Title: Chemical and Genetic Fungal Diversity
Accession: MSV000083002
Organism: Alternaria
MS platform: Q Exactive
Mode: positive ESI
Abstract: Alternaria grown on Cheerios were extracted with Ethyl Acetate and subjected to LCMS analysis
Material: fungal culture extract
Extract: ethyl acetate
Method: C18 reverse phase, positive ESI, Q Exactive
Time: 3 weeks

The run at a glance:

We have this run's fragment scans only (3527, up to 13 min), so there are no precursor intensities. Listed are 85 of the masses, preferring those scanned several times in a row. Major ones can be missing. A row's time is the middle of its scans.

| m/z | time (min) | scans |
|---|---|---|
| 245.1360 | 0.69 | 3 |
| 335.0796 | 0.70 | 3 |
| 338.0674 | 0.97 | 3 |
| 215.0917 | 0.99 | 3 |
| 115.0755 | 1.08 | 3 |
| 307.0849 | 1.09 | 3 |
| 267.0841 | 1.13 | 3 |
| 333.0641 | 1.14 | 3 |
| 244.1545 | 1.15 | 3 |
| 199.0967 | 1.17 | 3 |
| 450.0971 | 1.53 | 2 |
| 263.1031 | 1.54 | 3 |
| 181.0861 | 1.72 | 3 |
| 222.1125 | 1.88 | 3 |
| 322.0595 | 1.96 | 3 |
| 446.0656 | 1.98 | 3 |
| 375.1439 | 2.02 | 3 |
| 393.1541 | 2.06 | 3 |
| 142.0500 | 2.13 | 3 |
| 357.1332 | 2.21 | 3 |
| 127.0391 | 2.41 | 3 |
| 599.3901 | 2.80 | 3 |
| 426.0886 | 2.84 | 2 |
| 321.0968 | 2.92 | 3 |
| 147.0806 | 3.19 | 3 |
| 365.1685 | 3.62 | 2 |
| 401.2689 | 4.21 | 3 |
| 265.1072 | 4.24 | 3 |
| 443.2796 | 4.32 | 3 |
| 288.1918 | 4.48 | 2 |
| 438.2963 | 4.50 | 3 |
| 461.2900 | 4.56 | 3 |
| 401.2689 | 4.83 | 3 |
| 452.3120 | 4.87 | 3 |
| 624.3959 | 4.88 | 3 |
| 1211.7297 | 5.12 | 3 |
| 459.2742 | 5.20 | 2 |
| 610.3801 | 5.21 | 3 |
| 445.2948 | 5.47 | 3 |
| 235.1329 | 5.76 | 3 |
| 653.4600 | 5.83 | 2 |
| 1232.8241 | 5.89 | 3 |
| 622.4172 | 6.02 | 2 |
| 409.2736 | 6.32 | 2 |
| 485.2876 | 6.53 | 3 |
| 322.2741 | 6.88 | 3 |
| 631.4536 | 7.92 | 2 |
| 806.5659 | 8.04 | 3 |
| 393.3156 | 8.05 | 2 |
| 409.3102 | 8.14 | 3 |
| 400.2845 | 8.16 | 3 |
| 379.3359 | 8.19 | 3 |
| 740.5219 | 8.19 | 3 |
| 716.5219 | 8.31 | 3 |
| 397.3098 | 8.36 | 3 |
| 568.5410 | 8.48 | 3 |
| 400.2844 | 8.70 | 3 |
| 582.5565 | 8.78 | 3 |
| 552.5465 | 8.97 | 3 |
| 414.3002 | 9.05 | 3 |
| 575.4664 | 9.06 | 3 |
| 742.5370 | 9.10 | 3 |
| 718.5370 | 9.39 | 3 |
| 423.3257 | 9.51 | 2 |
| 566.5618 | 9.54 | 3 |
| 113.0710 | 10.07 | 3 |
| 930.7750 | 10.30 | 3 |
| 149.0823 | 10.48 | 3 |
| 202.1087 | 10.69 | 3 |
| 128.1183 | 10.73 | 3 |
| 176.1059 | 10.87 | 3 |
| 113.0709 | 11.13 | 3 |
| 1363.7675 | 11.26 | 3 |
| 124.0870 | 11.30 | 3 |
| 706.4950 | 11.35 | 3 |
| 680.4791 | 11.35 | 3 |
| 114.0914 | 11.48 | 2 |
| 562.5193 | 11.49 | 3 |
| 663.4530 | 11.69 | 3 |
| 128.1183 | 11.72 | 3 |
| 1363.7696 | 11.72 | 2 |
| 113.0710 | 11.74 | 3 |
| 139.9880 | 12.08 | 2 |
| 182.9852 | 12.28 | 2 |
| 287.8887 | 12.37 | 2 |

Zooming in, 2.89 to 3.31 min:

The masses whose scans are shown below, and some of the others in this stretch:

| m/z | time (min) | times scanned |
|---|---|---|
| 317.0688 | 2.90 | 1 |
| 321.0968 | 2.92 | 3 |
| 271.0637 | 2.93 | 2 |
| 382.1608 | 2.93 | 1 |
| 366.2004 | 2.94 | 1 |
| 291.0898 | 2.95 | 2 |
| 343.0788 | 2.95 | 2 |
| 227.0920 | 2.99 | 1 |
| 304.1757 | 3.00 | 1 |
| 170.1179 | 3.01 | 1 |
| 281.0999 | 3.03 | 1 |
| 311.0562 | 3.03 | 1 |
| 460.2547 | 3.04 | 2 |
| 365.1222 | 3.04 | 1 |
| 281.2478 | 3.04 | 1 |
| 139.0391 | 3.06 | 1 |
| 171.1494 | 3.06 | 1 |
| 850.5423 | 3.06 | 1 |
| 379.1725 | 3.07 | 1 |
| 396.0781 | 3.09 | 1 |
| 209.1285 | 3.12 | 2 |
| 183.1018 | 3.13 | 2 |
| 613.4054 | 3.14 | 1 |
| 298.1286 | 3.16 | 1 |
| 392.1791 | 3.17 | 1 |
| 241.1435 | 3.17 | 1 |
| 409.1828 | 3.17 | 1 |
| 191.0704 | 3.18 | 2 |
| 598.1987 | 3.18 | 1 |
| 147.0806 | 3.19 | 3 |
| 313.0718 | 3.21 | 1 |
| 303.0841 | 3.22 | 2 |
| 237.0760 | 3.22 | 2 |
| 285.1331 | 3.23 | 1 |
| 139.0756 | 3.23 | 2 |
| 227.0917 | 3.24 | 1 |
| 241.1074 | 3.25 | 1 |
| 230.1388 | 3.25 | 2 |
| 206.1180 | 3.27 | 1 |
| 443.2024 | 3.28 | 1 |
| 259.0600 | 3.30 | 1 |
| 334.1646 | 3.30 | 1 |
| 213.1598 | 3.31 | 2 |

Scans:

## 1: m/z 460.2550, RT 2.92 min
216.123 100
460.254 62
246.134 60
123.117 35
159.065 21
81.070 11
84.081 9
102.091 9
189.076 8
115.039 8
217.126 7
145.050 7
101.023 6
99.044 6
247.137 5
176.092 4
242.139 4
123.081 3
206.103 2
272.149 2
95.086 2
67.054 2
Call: Tentative composition C22H38NO9+.
Fragment ions:
  460.254 = C22H38NO9+ (precursor)
  246.134 = C11H20NO5+
  216.123 = C10H18NO4+
  189.076 = C8H13O5+
  176.092 = C7H14NO4+
  159.065 = C7H11O4+
  145.050 = C6H9O4+
  123.117 = C9H15+
  115.039 = C5H7O3+
  102.091 = C5H12NO+
  101.023 = C4H5O3+
  99.044 = C5H7O2+
  84.081 = C5H10N+
  81.070 = C6H9+

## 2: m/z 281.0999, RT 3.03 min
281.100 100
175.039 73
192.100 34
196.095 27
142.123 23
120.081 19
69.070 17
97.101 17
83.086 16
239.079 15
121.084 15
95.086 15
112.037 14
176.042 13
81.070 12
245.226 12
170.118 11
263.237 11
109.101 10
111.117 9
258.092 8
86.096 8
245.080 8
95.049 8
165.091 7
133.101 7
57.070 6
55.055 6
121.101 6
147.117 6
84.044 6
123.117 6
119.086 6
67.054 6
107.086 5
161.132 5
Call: By mass alone: 123.117 C9H15+, 121.101 C9H13+, 120.081 C8H10N+, 119.086 C9H11+, 111.117 C8H15+, 109.101 C8H13+, 107.086 C8H11+, 97.101 C7H13+, 95.086 C7H11+, 95.049 C6H7O+, 86.096 C5H12N+, 84.044 C4H6NO+, 83.086 C6H11+, 81.070 C6H9+, 69.070 C5H9+, 67.054 C5H7+, 57.070 C4H9+, 55.055 C4H7+. Formula: undetermined. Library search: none.

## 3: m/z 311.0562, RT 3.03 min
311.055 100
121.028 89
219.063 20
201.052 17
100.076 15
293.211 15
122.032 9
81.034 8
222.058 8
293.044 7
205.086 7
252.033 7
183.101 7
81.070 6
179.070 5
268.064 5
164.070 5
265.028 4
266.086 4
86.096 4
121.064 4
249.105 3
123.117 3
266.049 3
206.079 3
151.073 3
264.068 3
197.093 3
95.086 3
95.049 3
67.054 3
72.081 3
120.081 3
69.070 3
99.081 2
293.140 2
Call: Tentative composition C12H16NaO6S+. Another ion of the same compound would help confirm this.
Fragment ions:
  311.055 = C12H16NaO6S+ (precursor)
  293.044 = C12H14NaO5S+
  219.063 = C10H12NaO4+
  205.086 = C12H13O3+
  201.052 = C10H10NaO3+
  183.101 = C10H15O3+
  179.070 = C10H11O3+
  121.064 = C8H9O+
  121.028 = C7H5O2+
  81.070 = C6H9+
  81.034 = C5H5O+

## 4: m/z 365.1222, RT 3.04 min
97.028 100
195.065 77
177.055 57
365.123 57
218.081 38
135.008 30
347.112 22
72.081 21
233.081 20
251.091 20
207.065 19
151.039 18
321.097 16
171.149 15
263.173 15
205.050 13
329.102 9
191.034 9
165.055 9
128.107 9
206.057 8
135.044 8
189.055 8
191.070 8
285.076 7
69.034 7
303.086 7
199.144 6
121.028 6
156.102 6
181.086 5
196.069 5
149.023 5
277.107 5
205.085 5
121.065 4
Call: Ion C18H21O8+, likely [M+H]+ of C18H20O8; structure open.
Fragment ions:
  365.123 = C18H21O8+ (precursor)
  347.112 = C18H19O7+
  329.102 = C18H17O6+
  321.097 = C16H17O7+
  303.086 = C16H15O6+
  285.076 = C16H13O5+
  277.107 = C15H17O5+
  251.091 = C13H15O5+
  233.081 = C13H13O4+
  207.065 = C11H11O4+
  205.085 = C12H13O3+
  205.050 = C11H9O4+
  195.065 = C10H11O4+
  191.070 = C11H11O3+
  191.034 = C10H7O4+
  189.055 = C11H9O3+
  181.086 = C10H13O3+
  177.055 = C10H9O3+
  165.055 = C9H9O3+
  151.039 = C8H7O3+
  149.023 = C8H5O3+
  135.044 = C8H7O2+
  121.065 = C8H9O+
  121.028 = C7H5O2+
  97.028 = C5H5O2+
  69.034 = C4H5O+

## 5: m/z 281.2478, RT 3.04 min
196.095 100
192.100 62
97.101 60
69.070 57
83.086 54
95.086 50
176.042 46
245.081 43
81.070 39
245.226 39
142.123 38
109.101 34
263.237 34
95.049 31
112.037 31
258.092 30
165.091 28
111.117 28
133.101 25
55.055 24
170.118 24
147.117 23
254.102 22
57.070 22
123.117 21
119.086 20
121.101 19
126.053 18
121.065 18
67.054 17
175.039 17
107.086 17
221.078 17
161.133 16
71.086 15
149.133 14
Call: Losses from the precursor: H2O to 263.237, 2 H2O to 245.226. By mass alone: 149.133 C11H17+, 123.117 C9H15+, 121.101 C9H13+, 111.117 C8H15+, 109.101 C8H13+, 107.086 C8H11+, 97.101 C7H13+, 95.086 C7H11+, 95.049 C6H7O+, 83.086 C6H11+, 81.070 C6H9+, 71.086 C5H11+, 69.070 C5H9+, 67.054 C5H7+, 57.070 C4H9+, 55.055 C4H7+. Formula: undetermined. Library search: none.

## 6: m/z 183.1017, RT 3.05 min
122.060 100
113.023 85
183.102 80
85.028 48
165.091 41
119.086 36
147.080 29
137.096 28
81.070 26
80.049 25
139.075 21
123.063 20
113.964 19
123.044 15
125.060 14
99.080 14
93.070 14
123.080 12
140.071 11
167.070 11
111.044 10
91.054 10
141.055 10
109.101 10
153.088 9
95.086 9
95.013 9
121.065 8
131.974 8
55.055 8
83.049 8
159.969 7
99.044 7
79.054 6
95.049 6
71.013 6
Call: Ion C10H15O3+, likely [M+H]+ of C10H14O3; structure open.
Fragment ions:
  183.102 = C10H15O3+ (precursor)
  167.070 = C9H11O3+
  165.091 = C10H13O2+
  147.080 = C10H11O+
  141.055 = C7H9O3+
  139.075 = C8H11O2+
  137.096 = C9H13O+
  125.060 = C7H9O2+
  123.080 = C8H11O+
  123.044 = C7H7O2+
  121.065 = C8H9O+
  119.086 = C9H11+
  113.023 = C5H5O3+
  111.044 = C6H7O2+
  109.101 = C8H13+
  99.080 = C6H11O+
  99.044 = C5H7O2+
  95.086 = C7H11+
  95.049 = C6H7O+
  95.013 = C5H3O2+
  93.070 = C7H9+
  91.054 = C7H7+
  85.028 = C4H5O2+
  83.049 = C5H7O+
  81.070 = C6H9+
  79.054 = C6H7+
  71.013 = C3H3O2+
  55.055 = C4H7+

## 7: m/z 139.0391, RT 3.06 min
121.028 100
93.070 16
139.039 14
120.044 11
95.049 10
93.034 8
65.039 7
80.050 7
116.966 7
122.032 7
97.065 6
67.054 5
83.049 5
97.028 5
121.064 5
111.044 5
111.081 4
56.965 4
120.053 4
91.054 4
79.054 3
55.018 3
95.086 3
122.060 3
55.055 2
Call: Ion C7H7O3+, likely [M+H]+ of C7H6O3; structure open.
Fragment ions:
  139.039 = C7H7O3+ (precursor)
  121.028 = C7H5O2+
  111.044 = C6H7O2+
  97.028 = C5H5O2+
  95.049 = C6H7O+
  93.034 = C6H5O+
  83.049 = C5H7O+
  67.054 = C5H7+
  65.039 = C5H5+
Possible structures for C7H6O3 [M+H]+ (probability):
  3-(furan-2-yl)prop-2-enoic acid, O=C(O)C=Cc1ccco1 (0.07)
  5-(2-oxopropylidene)furan-2-one, CC(=O)C=C1C=CC(=O)O1 (0.05)
  not listed (0.88)

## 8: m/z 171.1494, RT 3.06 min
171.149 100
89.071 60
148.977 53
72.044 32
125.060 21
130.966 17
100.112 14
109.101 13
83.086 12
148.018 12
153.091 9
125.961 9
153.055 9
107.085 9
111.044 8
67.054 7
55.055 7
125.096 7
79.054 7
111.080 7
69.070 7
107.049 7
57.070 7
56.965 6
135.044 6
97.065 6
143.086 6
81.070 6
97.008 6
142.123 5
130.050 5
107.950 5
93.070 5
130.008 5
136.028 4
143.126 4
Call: Tentatively 3-Cyclohexyl-1,1-dimethylurea, CN(C)C(=O)NC1CCCCC1 or a related isomer (C9H18N2O, [M+H]+).
Fragment ions:
  171.149 = C9H19N2O+ (precursor)
  142.123 = C8H16NO+
  125.096 = C8H13O+
  111.080 = C7H11O+
  109.101 = C8H13+
  107.085 = C8H11+
  100.112 = C6H14N+
  97.065 = C6H9O+
  93.070 = C7H9+
  89.071 = C3H9N2O+
  83.086 = C6H11+
  81.070 = C6H9+
  79.054 = C6H7+
  72.044 = C3H6NO+
  69.070 = C5H9+
  67.054 = C5H7+
  57.070 = C4H9+
  55.055 = C4H7+
Possible structures for C9H18N2O [M+H]+ (probability):
  3-Cyclohexyl-1,1-dimethylurea, CN(C)C(=O)NC1CCCCC1 (0.46)
  not listed (0.54)

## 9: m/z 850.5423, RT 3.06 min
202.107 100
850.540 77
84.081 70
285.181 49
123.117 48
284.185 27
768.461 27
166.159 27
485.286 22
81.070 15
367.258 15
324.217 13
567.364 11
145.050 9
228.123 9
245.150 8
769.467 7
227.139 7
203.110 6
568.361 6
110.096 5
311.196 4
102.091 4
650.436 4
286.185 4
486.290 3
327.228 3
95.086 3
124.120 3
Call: By mass alone: 166.159 C11H20N+, 145.050 C6H9O4+, 123.117 C9H15+, 110.096 C7H12N+, 84.081 C5H10N+, 81.070 C6H9+. Formula: undetermined. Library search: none.

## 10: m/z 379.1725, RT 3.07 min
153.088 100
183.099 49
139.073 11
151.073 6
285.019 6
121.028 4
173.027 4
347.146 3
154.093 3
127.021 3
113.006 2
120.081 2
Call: Formula: undetermined. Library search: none.

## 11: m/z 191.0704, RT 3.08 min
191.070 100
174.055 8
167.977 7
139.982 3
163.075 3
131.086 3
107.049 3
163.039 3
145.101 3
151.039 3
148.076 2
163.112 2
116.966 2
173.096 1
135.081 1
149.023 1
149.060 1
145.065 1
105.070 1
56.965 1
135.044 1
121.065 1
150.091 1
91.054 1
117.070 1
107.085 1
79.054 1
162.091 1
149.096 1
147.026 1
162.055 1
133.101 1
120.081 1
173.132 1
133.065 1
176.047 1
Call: Tentative composition C11H11O3+. This scan alone may not settle the call.

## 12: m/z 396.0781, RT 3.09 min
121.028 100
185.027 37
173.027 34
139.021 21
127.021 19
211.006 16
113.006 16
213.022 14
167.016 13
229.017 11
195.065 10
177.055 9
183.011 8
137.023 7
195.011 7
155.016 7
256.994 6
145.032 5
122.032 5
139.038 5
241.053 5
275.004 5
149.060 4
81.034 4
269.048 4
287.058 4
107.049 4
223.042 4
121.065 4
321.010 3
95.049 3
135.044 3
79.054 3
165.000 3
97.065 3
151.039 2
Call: Reads as calcium adduct ion (CaC16H22NO6S+).

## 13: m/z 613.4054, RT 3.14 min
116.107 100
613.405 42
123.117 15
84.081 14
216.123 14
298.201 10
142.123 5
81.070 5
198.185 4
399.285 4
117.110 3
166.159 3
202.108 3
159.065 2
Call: Ion C32H57N2O9+, likely [M+H]+ of C32H56N2O9; structure open.
Fragment ions:
  613.405 = C32H57N2O9+ (precursor)
  298.201 = C16H28NO4+
  216.123 = C10H18NO4+
  142.123 = C8H16NO+
  123.117 = C9H15+
  116.107 = C6H14NO+
  84.081 = C5H10N+
  81.070 = C6H9+

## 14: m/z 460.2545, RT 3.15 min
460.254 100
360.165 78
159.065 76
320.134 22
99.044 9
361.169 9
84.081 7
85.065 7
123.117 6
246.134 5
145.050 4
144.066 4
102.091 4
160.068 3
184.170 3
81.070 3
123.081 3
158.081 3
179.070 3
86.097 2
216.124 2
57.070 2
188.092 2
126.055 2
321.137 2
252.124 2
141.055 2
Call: Ion C22H38NO9+, likely [M+H]+ of C22H37NO9; structure open.
Fragment ions:
  460.254 = C22H38NO9+ (precursor)
  360.165 = C16H26NO8+
  320.134 = C13H22NO8+
  246.134 = C11H20NO5+
  159.065 = C7H11O4+
  145.050 = C6H9O4+
  144.066 = C6H10NO3+
  123.117 = C9H15+
  102.091 = C5H12NO+
  99.044 = C5H7O2+
  85.065 = C5H9O+
  84.081 = C5H10N+
Possible structures for C22H37NO9 [M+H]+ (probability):
  COC(=O)CCC(=O)OCCOC(=O)CCC(=O)OCCN1C(C)(C)CC(O)CC1(C)C (in silico) (0.18)
  not listed (0.82)

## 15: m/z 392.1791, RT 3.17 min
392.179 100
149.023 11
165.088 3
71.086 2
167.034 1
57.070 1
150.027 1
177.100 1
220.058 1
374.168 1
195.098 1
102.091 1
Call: Ion C17H27N3NaO6+, likely [M+Na]+ of C17H27N3O6; structure open. Another ion of the same compound would help confirm this.
Fragment ions:
  392.179 = C17H27N3NaO6+ (precursor)
  374.168 = C17H25N3NaO5+
  220.058 = C9H11NNaO4+
  195.098 = C6H15N2O5+
  177.100 = C8H14N2NaO+
  167.034 = C8H7O4+
  165.088 = C8H14NaO2+
  149.023 = C8H5O3+
  102.091 = C5H12NO+
  71.086 = C5H11+
  57.070 = C4H9+

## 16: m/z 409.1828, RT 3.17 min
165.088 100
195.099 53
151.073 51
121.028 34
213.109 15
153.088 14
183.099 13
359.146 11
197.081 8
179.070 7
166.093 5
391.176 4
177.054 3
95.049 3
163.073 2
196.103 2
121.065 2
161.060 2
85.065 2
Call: Candidate ion formulas, none certain: C19H30NaO8+, score 0.29. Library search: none.

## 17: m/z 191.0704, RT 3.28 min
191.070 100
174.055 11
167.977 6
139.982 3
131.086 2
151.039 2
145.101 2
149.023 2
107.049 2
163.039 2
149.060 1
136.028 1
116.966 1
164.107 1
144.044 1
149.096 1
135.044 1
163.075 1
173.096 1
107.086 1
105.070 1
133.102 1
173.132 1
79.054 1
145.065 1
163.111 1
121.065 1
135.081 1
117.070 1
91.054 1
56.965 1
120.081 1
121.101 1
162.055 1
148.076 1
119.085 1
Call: Tentative composition C11H11O3+. This scan alone may not settle the call.

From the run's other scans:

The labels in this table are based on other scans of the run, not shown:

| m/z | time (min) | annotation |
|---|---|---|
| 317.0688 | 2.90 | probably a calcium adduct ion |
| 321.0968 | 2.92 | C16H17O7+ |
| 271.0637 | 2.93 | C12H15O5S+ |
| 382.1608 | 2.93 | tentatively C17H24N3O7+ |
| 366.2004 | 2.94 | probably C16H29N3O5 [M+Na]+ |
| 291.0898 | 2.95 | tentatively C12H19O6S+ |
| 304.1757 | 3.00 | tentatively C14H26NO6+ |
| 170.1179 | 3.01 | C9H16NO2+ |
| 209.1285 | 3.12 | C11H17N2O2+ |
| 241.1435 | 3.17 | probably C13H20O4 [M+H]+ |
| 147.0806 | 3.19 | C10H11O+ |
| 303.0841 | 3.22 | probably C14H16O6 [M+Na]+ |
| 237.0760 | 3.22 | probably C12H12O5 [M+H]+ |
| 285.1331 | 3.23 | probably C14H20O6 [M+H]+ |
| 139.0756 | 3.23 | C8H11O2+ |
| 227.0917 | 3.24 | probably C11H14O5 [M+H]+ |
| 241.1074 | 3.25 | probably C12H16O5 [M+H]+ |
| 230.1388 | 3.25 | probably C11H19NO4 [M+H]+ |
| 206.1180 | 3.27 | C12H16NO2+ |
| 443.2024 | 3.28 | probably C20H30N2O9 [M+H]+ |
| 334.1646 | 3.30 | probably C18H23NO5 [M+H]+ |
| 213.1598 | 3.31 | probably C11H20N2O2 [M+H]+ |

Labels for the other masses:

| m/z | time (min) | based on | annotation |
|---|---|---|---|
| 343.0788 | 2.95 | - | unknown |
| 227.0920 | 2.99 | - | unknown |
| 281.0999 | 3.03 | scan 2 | unknown |
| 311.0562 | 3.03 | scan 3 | tentatively C12H16NaO6S+ |
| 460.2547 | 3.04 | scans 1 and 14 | probably C22H37NO9 [M+H]+ |
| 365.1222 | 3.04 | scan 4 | probably C18H20O8 [M+H]+ |
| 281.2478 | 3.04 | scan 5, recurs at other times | unknown (perhaps background, or a peak's tail) |
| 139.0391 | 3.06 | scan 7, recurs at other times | probably C7H6O3 [M+H]+ (perhaps background, or a peak's tail) |
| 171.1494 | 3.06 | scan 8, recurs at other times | tentatively 3-Cyclohexyl-1,1-dimethylurea or an isomer, C9H18N2O [M+H]+ (perhaps background, or a peak's tail) |
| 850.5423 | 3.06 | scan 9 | unknown |
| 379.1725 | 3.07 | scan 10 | unknown |
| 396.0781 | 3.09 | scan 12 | probably a calcium adduct ion |
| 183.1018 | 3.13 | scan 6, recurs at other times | probably C10H14O3 [M+H]+ (perhaps background, or a peak's tail) |
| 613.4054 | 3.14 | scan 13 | probably C32H56N2O9 [M+H]+ |
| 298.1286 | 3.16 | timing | probably [M+NH4]+ of the molecule that gives 303.0841 (C14H16O6) |
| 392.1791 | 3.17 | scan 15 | probably C17H27N3O6 [M+Na]+ |
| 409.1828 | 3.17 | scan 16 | unknown |
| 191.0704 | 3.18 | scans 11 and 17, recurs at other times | tentatively C11H11O3+ (perhaps background, or a peak's tail) |
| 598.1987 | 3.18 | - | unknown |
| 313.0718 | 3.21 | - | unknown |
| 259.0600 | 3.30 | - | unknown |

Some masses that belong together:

- At 3.22 min, 2 masses probably come from one molecule, C14H16O6: 303.0841 [M+Na]+ and 298.1286 [M+NH4]+.